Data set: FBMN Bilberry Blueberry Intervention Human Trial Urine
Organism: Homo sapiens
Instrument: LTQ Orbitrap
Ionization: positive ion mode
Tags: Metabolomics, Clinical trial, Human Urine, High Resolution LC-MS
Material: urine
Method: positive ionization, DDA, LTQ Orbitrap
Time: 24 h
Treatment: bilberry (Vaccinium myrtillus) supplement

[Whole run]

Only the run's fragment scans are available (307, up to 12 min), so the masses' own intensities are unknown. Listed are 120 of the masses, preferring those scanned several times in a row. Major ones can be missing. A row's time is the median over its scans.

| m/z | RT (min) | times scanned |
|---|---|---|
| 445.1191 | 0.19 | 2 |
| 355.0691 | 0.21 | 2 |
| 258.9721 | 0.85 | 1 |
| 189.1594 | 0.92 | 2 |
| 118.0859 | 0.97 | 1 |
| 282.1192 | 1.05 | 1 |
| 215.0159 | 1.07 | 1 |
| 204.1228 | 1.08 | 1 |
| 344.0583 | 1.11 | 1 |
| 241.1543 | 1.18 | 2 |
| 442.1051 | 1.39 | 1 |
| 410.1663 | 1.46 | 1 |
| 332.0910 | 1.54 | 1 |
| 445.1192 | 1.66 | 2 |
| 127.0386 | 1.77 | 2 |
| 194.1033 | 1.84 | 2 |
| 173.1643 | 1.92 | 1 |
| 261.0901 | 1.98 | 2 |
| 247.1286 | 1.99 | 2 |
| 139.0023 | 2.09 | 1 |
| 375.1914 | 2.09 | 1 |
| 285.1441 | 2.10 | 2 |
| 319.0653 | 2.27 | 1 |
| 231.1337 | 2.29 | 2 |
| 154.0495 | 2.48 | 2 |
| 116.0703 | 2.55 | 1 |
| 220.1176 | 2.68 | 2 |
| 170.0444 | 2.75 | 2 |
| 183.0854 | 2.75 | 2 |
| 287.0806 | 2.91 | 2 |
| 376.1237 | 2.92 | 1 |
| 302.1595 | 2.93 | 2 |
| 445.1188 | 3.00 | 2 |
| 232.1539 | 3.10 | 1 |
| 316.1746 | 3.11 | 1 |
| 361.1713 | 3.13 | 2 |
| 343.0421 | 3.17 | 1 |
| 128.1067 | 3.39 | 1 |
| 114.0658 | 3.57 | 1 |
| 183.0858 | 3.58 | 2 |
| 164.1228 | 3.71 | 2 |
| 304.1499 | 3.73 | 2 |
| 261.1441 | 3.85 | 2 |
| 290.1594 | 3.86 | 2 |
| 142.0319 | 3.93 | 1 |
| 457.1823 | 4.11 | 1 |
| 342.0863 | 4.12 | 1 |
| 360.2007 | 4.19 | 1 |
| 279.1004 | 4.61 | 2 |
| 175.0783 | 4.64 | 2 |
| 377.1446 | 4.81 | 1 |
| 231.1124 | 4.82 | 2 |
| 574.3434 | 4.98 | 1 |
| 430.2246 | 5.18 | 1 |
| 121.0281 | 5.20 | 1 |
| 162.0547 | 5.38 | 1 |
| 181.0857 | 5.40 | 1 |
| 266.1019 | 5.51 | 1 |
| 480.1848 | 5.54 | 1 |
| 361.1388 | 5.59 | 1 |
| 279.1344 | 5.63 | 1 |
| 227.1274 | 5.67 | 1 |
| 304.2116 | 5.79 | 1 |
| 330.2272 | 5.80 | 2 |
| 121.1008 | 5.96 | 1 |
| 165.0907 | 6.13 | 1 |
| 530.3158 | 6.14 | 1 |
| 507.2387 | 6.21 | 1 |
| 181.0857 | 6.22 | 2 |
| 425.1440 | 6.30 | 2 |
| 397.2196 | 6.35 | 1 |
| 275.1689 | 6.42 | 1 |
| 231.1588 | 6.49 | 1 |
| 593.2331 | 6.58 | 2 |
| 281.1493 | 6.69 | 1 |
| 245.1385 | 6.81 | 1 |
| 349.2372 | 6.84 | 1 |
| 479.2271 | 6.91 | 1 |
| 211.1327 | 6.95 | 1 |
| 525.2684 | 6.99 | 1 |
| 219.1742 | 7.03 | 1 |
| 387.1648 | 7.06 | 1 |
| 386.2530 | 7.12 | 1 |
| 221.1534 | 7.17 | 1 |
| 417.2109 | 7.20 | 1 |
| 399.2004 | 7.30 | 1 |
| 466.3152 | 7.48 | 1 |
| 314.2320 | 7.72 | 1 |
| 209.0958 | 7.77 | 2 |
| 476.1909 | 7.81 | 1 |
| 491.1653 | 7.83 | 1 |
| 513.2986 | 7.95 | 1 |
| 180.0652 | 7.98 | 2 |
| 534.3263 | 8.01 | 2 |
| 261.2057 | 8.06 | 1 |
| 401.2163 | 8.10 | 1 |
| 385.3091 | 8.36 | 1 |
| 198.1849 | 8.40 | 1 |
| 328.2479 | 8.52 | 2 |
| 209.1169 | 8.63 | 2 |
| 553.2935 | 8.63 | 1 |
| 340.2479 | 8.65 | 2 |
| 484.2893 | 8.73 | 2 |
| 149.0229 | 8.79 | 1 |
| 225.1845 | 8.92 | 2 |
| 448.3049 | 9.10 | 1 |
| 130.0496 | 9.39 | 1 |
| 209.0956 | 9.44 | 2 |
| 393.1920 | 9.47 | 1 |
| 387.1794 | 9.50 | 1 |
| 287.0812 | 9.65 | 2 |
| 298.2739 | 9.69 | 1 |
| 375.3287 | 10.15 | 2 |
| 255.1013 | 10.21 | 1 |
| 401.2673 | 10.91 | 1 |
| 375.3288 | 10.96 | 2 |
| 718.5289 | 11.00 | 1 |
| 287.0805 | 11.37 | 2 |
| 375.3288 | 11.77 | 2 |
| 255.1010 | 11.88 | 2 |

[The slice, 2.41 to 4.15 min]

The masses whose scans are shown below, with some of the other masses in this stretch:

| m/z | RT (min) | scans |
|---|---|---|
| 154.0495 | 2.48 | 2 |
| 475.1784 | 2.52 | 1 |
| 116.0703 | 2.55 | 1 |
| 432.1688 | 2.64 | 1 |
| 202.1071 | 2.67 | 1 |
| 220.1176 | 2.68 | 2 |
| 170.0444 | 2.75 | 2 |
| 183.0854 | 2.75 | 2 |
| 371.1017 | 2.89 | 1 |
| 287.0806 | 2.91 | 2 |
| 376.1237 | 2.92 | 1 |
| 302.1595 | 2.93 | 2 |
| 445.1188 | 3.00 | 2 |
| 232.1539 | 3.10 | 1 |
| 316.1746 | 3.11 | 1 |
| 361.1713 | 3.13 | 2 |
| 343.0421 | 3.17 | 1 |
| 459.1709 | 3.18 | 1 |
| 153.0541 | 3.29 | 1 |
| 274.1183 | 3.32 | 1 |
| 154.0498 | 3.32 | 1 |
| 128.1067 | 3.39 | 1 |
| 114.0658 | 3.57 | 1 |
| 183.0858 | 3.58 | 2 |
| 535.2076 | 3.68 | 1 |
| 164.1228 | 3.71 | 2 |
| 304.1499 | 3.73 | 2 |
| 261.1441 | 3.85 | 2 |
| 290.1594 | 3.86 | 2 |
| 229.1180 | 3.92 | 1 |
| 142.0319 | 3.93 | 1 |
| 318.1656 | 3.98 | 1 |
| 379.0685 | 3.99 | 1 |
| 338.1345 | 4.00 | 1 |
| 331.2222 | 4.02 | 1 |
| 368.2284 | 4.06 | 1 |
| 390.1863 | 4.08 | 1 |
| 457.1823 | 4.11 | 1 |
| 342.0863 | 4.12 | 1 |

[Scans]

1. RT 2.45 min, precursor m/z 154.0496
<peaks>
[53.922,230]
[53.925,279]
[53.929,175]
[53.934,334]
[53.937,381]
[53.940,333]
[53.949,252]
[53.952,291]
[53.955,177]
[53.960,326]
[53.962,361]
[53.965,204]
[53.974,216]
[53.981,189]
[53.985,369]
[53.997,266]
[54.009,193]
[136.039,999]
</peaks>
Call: C7H8NO3+; most likely C7H7NO3 as [M+H]+. No structure assigned. Some main peaks are unassigned, so the spectrum may be mixed.

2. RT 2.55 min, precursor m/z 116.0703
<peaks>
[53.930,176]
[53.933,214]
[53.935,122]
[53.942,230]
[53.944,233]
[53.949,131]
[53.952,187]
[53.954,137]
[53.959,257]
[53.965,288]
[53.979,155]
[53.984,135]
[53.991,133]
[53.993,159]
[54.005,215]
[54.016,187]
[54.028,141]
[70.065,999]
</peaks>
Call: C5H10NO2+; most likely C5H9NO2 as [M+H]+. No structure assigned. Some main peaks are unassigned, so the spectrum may be mixed.

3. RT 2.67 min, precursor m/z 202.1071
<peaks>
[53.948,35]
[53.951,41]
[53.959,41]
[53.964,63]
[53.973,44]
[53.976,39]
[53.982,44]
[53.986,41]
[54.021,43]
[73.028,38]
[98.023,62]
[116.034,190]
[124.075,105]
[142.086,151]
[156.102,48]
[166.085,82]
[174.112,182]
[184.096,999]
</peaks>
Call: The ion is C9H16NO4+. Confidence 1.00.
Assigned peaks: m/z 184.096 C9H14NO3+ (loss of H2O); m/z 174.112 C8H16NO3+ (loss of CO); m/z 166.085 C9H12NO2+ (loss of 2 H2O); m/z 156.102 C8H14NO2+ (loss of CH2O2); m/z 142.086 C7H12NO2+ (loss of C2H4O2); m/z 124.075 C7H10NO+ (loss of C2H6O3); m/z 116.034 C4H6NO3+ (loss of C5H10O); m/z 98.023 C4H4NO2+

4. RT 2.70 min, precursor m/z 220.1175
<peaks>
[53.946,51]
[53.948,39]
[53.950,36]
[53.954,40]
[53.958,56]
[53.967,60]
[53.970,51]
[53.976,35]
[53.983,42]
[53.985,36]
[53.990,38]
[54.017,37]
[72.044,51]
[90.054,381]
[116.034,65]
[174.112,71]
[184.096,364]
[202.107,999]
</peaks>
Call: [M+H]+ of C9H17NO5, probably pantothenic acid, CC(C)(CO)C(O)C(=O)NCCC(=O)O. Confidence 0.75.
Assigned peaks: m/z 202.107 C9H16NO4+ (loss of H2O); m/z 184.096 C9H14NO3+ (loss of 2 H2O); m/z 174.112 C8H16NO3+ (loss of CH2O2); m/z 116.034 C4H6NO3+ (*C(=O)NCCC(=O)O); m/z 90.054 C3H8NO2+; m/z 72.044 C3H6NO+
Structure candidates for C9H17NO5 [M+H]+, most likely first: pantothenic acid, CC(C)(CO)C(O)C(=O)NCCC(=O)O, p=0.75; CC(C)(CO)C(O)C(=O)OCCC(N)=O, p=0.03; none of these, p=0.22

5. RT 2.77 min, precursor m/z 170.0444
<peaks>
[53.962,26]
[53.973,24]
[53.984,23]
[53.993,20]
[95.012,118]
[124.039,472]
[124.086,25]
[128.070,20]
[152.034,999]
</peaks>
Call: C7H8NO4+; most likely C7H7NO4 as [M+H]+. No structure assigned. A better scan would help confirm this. Confidence 0.92.
Assigned peaks: m/z 152.034 C7H6NO3+ (loss of H2O); m/z 124.039 C6H6NO2+ (loss of CH2O2); m/z 95.012 C5H3O2+ (loss of C2H5NO2)
Structure candidates for C7H7NO4 [M+H]+, most likely first: N-(2-furoyl)glycine, O=C(O)CNC(=O)c1ccco1, p=0.12; 3,5-Dihydroxyanthranilic acid, Nc1c(O)cc(O)cc1C(=O)O, p=0.07; none of these, p=0.81

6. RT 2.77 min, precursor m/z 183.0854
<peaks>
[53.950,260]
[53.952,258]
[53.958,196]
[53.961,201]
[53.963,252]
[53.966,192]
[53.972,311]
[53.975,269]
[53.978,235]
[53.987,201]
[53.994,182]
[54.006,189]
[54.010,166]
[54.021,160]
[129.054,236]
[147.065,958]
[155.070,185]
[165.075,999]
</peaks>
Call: C6H15O6+; most likely C6H14O6 as [M+H]+. No structure assigned. Some main peaks are unassigned, so the spectrum may be mixed.

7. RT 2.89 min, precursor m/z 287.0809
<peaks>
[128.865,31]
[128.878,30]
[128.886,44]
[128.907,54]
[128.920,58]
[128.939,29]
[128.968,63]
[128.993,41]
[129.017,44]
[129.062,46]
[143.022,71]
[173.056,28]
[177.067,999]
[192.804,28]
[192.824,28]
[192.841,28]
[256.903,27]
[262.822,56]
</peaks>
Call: Tentative composition C9H21O6P2+. A better scan would help confirm this. Confidence 0.72.
Assigned peaks: m/z 177.067 C7H14O3P+
Structure candidates for C9H20O6P2 [M+H]+, most likely first: CCC1(COP(C)(=O)OC)COP(C)(=O)OC1, p=0.24; none of these, p=0.76

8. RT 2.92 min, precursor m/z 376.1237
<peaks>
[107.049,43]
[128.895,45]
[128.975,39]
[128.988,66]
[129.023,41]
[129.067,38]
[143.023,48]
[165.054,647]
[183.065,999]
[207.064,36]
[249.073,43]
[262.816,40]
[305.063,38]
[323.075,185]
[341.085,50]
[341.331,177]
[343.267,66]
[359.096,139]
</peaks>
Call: The ion is C15H22NO10+. Confidence 0.98.
Assigned peaks: m/z 359.096 C15H19O10+ (loss of NH3); m/z 341.085 C15H17O9+ (loss of H2O + NH3); m/z 323.075 C15H15O8+ (loss of 2 H2O + NH3); m/z 183.065 C9H11O4+; m/z 165.054 C9H9O3+; m/z 107.049 C7H7O+

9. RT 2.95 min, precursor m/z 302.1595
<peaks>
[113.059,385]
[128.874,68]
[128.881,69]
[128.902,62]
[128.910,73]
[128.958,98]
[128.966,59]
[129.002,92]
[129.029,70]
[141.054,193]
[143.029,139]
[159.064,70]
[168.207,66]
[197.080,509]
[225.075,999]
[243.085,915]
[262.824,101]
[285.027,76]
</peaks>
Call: The ion is C14H24NO6+. Confidence 0.98.
Assigned peaks: m/z 243.085 C11H15O6+ (loss of C3H9N); m/z 225.075 C11H13O5+; m/z 197.080 C10H13O4+; m/z 159.064 C7H11O4+; m/z 141.054 C7H9O3+; m/z 113.059 C6H9O2+

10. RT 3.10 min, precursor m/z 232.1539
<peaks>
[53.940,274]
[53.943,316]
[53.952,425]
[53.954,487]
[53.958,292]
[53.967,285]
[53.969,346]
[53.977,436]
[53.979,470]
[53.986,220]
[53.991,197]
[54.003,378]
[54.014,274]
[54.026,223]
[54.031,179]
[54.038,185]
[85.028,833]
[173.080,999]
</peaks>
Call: The ion is C11H22NO4+. Some main peaks are unassigned, so the spectrum may be mixed.

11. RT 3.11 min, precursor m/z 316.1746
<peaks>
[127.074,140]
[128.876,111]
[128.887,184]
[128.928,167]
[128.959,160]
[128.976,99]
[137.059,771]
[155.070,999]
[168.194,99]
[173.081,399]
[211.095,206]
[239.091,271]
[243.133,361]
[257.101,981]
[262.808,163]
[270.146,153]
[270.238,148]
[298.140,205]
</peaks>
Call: Tentative composition C15H26NO6+. Confidence 0.65.
Assigned peaks: m/z 298.140 C15H22O6+•; m/z 270.146 C14H22O5+•; m/z 257.101 C12H17O6+ (loss of C3H9N); m/z 239.091 C12H15O5+; m/z 211.095 C11H15O4+; m/z 173.081 C8H13O4+; m/z 155.070 C8H11O3+; m/z 137.059 C8H9O2+; m/z 127.074 C7H11O2+

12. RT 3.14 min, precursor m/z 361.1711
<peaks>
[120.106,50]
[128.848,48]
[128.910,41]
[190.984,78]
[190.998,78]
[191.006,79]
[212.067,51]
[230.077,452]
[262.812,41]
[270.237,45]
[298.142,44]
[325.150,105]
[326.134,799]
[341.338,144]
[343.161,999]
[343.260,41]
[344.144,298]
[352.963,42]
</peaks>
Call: Tentative composition C14H25N4O7+. Confidence 0.69.
Assigned peaks: m/z 344.144 C14H22N3O7+ (loss of NH3); m/z 343.161 C14H23N4O6+ (loss of H2O); m/z 326.134 C14H20N3O6+ (loss of H2O + NH3); m/z 325.150 C14H21N4O5+ (loss of 2 H2O); m/z 230.077 C8H12N3O5+; m/z 212.067 C8H10N3O4+

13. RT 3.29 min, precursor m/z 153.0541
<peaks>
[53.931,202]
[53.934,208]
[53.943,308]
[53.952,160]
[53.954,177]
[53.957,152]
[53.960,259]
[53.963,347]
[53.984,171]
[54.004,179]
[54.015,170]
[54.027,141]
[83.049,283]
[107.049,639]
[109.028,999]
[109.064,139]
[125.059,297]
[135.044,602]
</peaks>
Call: The ion is C8H9O3+. Some main peaks are unassigned, so the spectrum may be mixed.

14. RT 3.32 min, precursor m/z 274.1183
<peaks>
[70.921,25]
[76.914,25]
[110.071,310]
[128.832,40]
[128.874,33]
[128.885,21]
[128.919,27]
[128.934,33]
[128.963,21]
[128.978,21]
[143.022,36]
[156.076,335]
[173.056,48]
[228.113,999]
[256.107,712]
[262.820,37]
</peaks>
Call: Tentatively O=C(Cc1ccccc1)NC(Cc1cnc[nH]1)C(=O)O or a related isomer (C14H15N3O3, [M+H]+). Confidence 0.56. Likely class: Carboxylic acids and derivatives.
Assigned peaks: m/z 256.107 C14H14N3O2+ (loss of H2O); m/z 228.113 C13H14N3O+ (loss of CH2O2); m/z 156.076 C6H10N3O2+; m/z 110.071 C5H8N3+
Structure candidates for C14H15N3O3 [M+H]+, most likely first: O=C(Cc1ccccc1)NC(Cc1cnc[nH]1)C(=O)O, p=0.15; none of these, p=0.85

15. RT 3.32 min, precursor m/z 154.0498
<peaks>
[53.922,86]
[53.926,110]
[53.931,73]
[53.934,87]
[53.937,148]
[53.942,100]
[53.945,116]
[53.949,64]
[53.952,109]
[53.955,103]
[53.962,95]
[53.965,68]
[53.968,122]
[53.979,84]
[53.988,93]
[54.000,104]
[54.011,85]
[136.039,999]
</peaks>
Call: C7H8NO3+; most likely C7H7NO3 as [M+H]+. No structure assigned. Confidence 0.94.
Assigned peaks: m/z 136.039 C7H6NO2+ (loss of H2O)

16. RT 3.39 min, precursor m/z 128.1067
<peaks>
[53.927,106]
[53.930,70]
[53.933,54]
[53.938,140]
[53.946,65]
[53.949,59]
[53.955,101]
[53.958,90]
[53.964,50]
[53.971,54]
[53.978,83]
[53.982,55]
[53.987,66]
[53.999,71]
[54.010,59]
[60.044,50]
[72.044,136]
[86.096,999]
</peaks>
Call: C7H14NO+; most likely C7H13NO as [M+H]+. No structure assigned. Confidence 0.82.
Assigned peaks: m/z 86.096 C5H12N+ (loss of C2H2O); m/z 72.044 C3H6NO+ (loss of C4H8); m/z 60.044 C2H6NO+ (loss of C5H8)
Structure candidates for C7H13NO [M+H]+, most likely first: 1-acetylpiperidine, CC(=O)N1CCCCC1, p=0.46; N-[(2R,3S)-2,3-dimethylcyclopropyl]acetamide, CC(=O)NC1C(C)C1C, p=0.05; none of these, p=0.49

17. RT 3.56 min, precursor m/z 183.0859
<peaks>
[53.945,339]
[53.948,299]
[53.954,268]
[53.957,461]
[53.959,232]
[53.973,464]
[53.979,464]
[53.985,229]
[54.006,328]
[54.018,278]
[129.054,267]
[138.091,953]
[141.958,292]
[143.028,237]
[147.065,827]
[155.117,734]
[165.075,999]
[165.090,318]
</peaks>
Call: Tentatively Mannitol, OCC(O)C(O)C(O)C(O)CO or a related isomer (C6H14O6, [M+H]+). Some main peaks are unassigned, so the spectrum may be mixed.

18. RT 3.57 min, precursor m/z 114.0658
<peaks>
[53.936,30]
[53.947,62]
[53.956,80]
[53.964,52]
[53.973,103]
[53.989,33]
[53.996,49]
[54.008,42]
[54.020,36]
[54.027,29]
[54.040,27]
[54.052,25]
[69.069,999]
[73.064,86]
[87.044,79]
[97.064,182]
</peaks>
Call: The ion is C4H8N3O+. A better scan would help confirm this. Some main peaks are unassigned, so the spectrum may be mixed.

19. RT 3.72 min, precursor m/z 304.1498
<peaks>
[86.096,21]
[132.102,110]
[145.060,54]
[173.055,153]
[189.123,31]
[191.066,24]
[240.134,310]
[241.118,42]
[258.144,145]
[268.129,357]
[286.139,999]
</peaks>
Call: C12H22N3O6+; most likely C12H21N3O6 as [M+H]+. No structure assigned. Confidence 0.99.
Assigned peaks: m/z 286.139 C12H20N3O5+ (loss of H2O); m/z 268.129 C12H18N3O4+ (loss of 2 H2O); m/z 258.144 C11H20N3O4+ (loss of CH2O2); m/z 241.118 C11H17N2O4+ (loss of CH5NO2); m/z 240.134 C11H18N3O3+ (loss of CH2O2 + H2O); m/z 173.055 C6H9N2O4+; m/z 145.060 C5H9N2O3+; m/z 132.102 C6H14NO2+

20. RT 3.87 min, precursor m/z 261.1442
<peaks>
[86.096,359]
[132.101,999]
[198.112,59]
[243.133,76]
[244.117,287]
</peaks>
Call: Tentative: gamma-Glutamylleucine (C11H20N2O5, [M+H]+), CC(C)CC(NC(=O)CCC(N)C(=O)O)C(=O)O, or a close isomer.
Assigned peaks: m/z 244.117 C11H18NO5+ (loss of NH3); m/z 243.133 C11H19N2O4+ (loss of H2O); m/z 198.112 C10H16NO3+ (loss of CH5NO2); m/z 132.101 C6H14NO2+; m/z 86.096 C5H12N+

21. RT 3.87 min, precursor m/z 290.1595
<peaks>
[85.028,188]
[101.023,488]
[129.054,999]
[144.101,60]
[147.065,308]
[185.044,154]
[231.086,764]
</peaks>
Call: The ion is C13H24NO6+. Confidence 1.00.
Assigned peaks: m/z 231.086 C10H15O6+ (loss of C3H9N); m/z 147.065 C6H11O4+; m/z 144.101 C7H14NO2+; m/z 129.054 C6H9O3+; m/z 101.023 C4H5O3+; m/z 85.028 C4H5O2+

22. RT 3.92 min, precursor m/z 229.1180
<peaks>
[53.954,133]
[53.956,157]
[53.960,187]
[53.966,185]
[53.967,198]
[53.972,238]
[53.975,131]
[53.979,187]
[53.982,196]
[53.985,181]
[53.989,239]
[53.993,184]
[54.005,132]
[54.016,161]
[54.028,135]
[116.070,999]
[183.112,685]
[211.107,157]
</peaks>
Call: C10H17N2O4+; most likely C10H16N2O4 as [M+H]+. No structure assigned. Some main peaks are unassigned, so the spectrum may be mixed.

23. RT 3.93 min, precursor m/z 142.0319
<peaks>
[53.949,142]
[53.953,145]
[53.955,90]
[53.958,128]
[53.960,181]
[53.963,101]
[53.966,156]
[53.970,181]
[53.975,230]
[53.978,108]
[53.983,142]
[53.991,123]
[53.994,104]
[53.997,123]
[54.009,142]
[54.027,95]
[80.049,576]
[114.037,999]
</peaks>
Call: C6H8NOS+; most likely C6H7NOS as [M+H]+. No structure assigned.

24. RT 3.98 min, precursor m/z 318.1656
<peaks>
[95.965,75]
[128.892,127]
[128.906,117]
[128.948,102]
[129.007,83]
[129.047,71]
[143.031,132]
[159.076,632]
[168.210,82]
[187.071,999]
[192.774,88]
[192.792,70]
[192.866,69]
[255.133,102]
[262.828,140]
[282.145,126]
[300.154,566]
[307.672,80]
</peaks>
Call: C13H24N3O6+; most likely C13H23N3O6 as [M+H]+. No structure assigned. Confidence 0.74.
Assigned peaks: m/z 300.154 C13H22N3O5+ (loss of H2O); m/z 282.145 C13H20N3O4+ (loss of 2 H2O); m/z 255.133 C12H19N2O4+ (loss of CH5NO2); m/z 187.071 C7H11N2O4+; m/z 159.076 C6H11N2O3+
Structure candidates for C13H23N3O6 [M+H]+, most likely first: Gly-Glu-Leu, CC(C)CC(NC(=O)C(CCC(=O)O)NC(=O)CN)C(=O)O, p=0.09; Ala-Asp-Ile, CCC(C)C(NC(=O)C(CC(=O)O)NC(=O)C(C)N)C(=O)O, p=0.08; Ala-Asp-Leu, CC(C)CC(NC(=O)C(CC(=O)O)NC(=O)C(C)N)C(=O)O, p=0.05; none of these, p=0.78

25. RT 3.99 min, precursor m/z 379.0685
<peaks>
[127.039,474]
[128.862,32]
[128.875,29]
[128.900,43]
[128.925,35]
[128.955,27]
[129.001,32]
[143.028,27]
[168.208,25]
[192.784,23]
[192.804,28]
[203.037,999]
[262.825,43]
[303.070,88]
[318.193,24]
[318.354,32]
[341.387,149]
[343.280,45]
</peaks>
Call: Losses from the precursor: C6H8O6 to 203.037. Tentative formulas, best first: C14H19O10S+ 0.09. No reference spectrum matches.

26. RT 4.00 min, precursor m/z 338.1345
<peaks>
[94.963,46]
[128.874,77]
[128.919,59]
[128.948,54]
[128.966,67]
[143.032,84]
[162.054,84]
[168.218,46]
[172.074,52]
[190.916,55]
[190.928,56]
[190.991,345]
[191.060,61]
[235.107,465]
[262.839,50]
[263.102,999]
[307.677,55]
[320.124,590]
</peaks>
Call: Losses from the precursor: H2O to 320.124, C2H5NO2 to 263.102. Tentative formulas, best first: C15H20N3O6+ 0.76. Top candidate: [M+H]+ of C15H19N3O6. If C15H20N3O6+: fragment formulas: 320.124 C15H18N3O5+, 263.102 C13H15N2O4+, 235.107 C12H15N2O3+, 191.060 C13H7N2+, 162.054 C9H8NO2+. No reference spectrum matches.

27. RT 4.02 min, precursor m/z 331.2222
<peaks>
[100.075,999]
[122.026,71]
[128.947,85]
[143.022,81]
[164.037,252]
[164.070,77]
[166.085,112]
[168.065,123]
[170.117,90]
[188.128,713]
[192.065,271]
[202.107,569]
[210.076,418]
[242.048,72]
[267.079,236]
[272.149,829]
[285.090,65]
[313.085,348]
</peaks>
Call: Losses from the precursor: C3H9N to 272.149. Tentative formulas, best first: C16H31N2O5+ 0.34. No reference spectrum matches.

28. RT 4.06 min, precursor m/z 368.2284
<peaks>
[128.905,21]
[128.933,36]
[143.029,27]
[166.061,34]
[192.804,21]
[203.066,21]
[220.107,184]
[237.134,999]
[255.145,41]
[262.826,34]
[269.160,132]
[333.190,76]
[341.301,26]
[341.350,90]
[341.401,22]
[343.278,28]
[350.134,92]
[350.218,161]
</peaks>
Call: C17H30N5O4+; most likely C17H29N5O4 as [M+H]+. No structure assigned. Confidence 0.96. Likely class: Polypeptides.
Assigned peaks: m/z 350.218 C17H28N5O3+ (loss of H2O); m/z 333.190 C17H25N4O3+ (loss of H2O + NH3); m/z 269.160 C12H21N4O3+ (loss of C5H9NO); m/z 255.145 C11H19N4O3+; m/z 237.134 C11H17N4O2+; m/z 220.107 C11H14N3O2+

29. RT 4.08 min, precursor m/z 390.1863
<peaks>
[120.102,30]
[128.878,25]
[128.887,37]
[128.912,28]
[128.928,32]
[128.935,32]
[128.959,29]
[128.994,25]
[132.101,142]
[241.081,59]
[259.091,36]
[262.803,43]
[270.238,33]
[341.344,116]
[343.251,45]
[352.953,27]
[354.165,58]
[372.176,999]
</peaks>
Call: Losses from the precursor: H2O to 372.176. Tentative formulas, best first: C16H28N3O8+ 0.72. Top candidate: [M+H]+ of C16H27N3O8. If C16H28N3O8+: assigned ions: 372.176 C16H26N3O7+, 354.165 C16H24N3O6+, 241.081 C10H13N2O5+, 132.101 C6H14NO2+. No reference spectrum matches.

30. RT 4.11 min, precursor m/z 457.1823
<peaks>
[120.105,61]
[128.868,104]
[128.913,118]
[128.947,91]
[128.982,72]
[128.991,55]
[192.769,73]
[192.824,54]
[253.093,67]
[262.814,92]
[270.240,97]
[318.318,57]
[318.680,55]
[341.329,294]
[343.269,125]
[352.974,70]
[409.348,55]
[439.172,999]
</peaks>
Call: Tentative composition C23H30NaO8+. Confidence 0.59.
Assigned peaks: m/z 439.172 C23H28NaO7+ (loss of H2O); m/z 128.982 C4HO5+

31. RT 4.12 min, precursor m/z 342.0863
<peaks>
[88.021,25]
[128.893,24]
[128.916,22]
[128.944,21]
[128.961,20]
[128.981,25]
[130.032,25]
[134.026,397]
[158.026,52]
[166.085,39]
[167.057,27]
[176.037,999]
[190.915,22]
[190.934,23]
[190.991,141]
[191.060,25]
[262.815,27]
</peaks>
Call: No formula scored well. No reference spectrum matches.

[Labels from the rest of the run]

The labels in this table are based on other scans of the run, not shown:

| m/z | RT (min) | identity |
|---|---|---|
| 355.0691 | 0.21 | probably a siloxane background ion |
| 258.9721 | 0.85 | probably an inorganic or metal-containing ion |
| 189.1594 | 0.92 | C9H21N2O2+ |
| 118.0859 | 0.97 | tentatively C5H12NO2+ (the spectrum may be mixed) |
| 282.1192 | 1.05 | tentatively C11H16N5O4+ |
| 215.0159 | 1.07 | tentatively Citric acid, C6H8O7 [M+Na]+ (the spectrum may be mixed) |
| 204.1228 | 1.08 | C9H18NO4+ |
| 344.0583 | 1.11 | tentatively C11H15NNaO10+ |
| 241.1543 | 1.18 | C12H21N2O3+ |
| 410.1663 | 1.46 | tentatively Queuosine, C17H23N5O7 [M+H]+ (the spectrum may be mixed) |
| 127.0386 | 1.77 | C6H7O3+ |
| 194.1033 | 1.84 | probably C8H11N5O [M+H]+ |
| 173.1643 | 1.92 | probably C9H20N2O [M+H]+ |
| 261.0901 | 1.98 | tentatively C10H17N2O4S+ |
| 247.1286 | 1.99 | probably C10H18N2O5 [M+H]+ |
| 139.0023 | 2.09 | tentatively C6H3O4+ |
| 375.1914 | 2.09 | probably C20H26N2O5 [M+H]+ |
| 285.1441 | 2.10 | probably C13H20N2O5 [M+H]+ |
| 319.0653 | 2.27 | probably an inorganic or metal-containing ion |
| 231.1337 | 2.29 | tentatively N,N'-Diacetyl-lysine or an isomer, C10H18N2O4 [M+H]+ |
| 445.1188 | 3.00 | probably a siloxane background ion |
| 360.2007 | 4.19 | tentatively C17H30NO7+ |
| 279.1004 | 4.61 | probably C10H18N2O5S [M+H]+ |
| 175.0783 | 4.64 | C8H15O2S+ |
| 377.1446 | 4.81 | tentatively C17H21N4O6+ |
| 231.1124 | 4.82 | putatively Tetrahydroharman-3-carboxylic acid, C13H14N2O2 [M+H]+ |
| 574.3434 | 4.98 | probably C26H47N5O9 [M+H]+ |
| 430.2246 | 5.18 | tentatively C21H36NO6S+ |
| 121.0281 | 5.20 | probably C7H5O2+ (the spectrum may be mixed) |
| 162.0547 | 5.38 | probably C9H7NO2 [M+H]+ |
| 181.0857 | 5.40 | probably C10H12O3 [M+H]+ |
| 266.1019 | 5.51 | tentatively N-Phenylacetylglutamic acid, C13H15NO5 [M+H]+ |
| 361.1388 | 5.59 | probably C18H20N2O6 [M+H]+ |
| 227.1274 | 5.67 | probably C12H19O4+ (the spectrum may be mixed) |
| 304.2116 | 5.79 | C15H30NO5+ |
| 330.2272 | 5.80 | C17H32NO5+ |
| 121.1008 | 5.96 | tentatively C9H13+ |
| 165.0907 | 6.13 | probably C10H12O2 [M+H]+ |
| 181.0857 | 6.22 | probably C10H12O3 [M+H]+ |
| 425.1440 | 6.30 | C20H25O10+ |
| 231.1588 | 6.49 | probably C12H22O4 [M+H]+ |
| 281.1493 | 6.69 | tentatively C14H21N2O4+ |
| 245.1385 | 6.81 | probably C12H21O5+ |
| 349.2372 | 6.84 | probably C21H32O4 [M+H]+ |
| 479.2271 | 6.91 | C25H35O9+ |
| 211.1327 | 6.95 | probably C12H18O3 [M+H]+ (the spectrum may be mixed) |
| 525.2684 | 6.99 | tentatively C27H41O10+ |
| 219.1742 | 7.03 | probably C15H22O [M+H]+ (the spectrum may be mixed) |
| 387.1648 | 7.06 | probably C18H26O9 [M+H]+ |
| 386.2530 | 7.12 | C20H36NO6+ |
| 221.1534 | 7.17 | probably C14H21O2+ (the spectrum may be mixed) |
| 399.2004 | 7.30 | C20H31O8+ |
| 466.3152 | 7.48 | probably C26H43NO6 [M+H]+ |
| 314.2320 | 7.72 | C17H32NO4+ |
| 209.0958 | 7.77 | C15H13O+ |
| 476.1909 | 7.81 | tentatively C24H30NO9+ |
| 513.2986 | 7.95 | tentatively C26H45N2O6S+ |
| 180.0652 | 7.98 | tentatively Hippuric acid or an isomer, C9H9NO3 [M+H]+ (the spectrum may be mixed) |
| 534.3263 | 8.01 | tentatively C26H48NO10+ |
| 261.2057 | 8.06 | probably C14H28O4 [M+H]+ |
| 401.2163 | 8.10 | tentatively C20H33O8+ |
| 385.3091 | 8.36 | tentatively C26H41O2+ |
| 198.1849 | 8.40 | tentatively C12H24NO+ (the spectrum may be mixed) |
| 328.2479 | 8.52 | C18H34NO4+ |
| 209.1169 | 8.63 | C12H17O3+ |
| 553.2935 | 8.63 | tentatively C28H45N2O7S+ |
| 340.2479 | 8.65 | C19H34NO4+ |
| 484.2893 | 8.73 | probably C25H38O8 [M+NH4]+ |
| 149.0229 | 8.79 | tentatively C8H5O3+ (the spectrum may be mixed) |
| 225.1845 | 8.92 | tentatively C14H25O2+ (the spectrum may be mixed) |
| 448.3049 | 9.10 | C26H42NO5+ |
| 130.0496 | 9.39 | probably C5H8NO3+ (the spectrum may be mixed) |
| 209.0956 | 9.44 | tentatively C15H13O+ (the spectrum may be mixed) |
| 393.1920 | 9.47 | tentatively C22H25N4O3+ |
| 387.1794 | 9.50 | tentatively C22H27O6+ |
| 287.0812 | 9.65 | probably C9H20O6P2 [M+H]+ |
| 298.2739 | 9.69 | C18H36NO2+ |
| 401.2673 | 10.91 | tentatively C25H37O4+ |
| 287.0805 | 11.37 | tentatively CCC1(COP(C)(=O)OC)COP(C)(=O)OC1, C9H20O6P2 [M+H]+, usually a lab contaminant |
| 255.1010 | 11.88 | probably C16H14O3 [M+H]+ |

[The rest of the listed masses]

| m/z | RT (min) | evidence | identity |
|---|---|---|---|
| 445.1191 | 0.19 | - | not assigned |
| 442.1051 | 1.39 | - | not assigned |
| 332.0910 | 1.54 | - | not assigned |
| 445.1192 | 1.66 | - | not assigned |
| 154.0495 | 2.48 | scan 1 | probably C7H7NO3 [M+H]+ (the spectrum may be mixed) |
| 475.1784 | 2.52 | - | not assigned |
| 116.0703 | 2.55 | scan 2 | probably C5H9NO2 [M+H]+ (the spectrum may be mixed) |
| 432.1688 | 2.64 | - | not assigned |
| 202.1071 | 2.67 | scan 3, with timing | probably [M+H-H2O]+ of the molecule that gives 220.1176 (likely pantothenic acid) |
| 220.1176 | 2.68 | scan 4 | likely pantothenic acid, C9H17NO5 [M+H]+ |
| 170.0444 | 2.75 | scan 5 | probably C7H7NO4 [M+H]+ |
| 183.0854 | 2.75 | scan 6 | probably C6H14O6 [M+H]+ (the spectrum may be mixed) |
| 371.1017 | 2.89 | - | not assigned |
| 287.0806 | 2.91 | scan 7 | tentatively C9H21O6P2+ |
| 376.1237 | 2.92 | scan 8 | C15H22NO10+ |
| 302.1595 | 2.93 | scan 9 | C14H24NO6+ |
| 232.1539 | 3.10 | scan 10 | probably C11H22NO4+ (the spectrum may be mixed) |
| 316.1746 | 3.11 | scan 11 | tentatively C15H26NO6+ |
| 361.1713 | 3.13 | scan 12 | tentatively C14H25N4O7+ |
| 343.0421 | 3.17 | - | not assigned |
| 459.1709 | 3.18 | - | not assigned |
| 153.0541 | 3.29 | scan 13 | probably C8H9O3+ (the spectrum may be mixed) |
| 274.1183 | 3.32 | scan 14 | tentatively O=C(Cc1ccccc1)NC(Cc1cnc[nH]1)C(=O)O or an isomer, C14H15N3O3 [M+H]+ |
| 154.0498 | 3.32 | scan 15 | probably C7H7NO3 [M+H]+ |
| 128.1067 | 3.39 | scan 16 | probably C7H13NO [M+H]+ |
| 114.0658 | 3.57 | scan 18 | probably C4H8N3O+ (the spectrum may be mixed) |
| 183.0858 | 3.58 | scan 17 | tentatively Mannitol or an isomer, C6H14O6 [M+H]+ (the spectrum may be mixed) |
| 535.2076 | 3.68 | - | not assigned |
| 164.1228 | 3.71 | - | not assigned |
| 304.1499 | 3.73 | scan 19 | probably C12H21N3O6 [M+H]+ |
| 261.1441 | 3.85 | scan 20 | tentatively gamma-Glutamylleucine or an isomer, C11H20N2O5 [M+H]+ |
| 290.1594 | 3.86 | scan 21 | C13H24NO6+ |
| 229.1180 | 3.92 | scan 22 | probably C10H16N2O4 [M+H]+ (the spectrum may be mixed) |
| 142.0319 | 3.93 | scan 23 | probably C6H7NOS [M+H]+ |
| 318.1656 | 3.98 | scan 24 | probably C13H23N3O6 [M+H]+ |
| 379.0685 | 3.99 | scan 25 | not assigned |
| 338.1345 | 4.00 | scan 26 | not assigned |
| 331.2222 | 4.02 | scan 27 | not assigned |
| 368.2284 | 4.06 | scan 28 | probably C17H29N5O4 [M+H]+ |
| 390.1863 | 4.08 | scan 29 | not assigned |
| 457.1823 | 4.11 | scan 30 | tentatively C23H30NaO8+ |
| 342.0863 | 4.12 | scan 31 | not assigned |
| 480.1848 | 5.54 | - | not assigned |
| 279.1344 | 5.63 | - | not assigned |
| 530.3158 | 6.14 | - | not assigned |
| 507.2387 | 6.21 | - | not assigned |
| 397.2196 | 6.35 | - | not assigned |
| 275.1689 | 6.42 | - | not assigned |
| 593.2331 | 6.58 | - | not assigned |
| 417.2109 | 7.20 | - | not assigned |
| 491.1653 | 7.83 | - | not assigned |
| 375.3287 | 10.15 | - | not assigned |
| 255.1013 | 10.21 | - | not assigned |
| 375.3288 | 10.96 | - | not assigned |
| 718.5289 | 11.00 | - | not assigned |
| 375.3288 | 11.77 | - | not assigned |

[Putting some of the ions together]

- At 2.68 min, 2 masses probably come from one molecule, likely pantothenic acid (C9H17NO5): 220.1176 [M+H]+ and 202.1071 [M+H-H2O]+.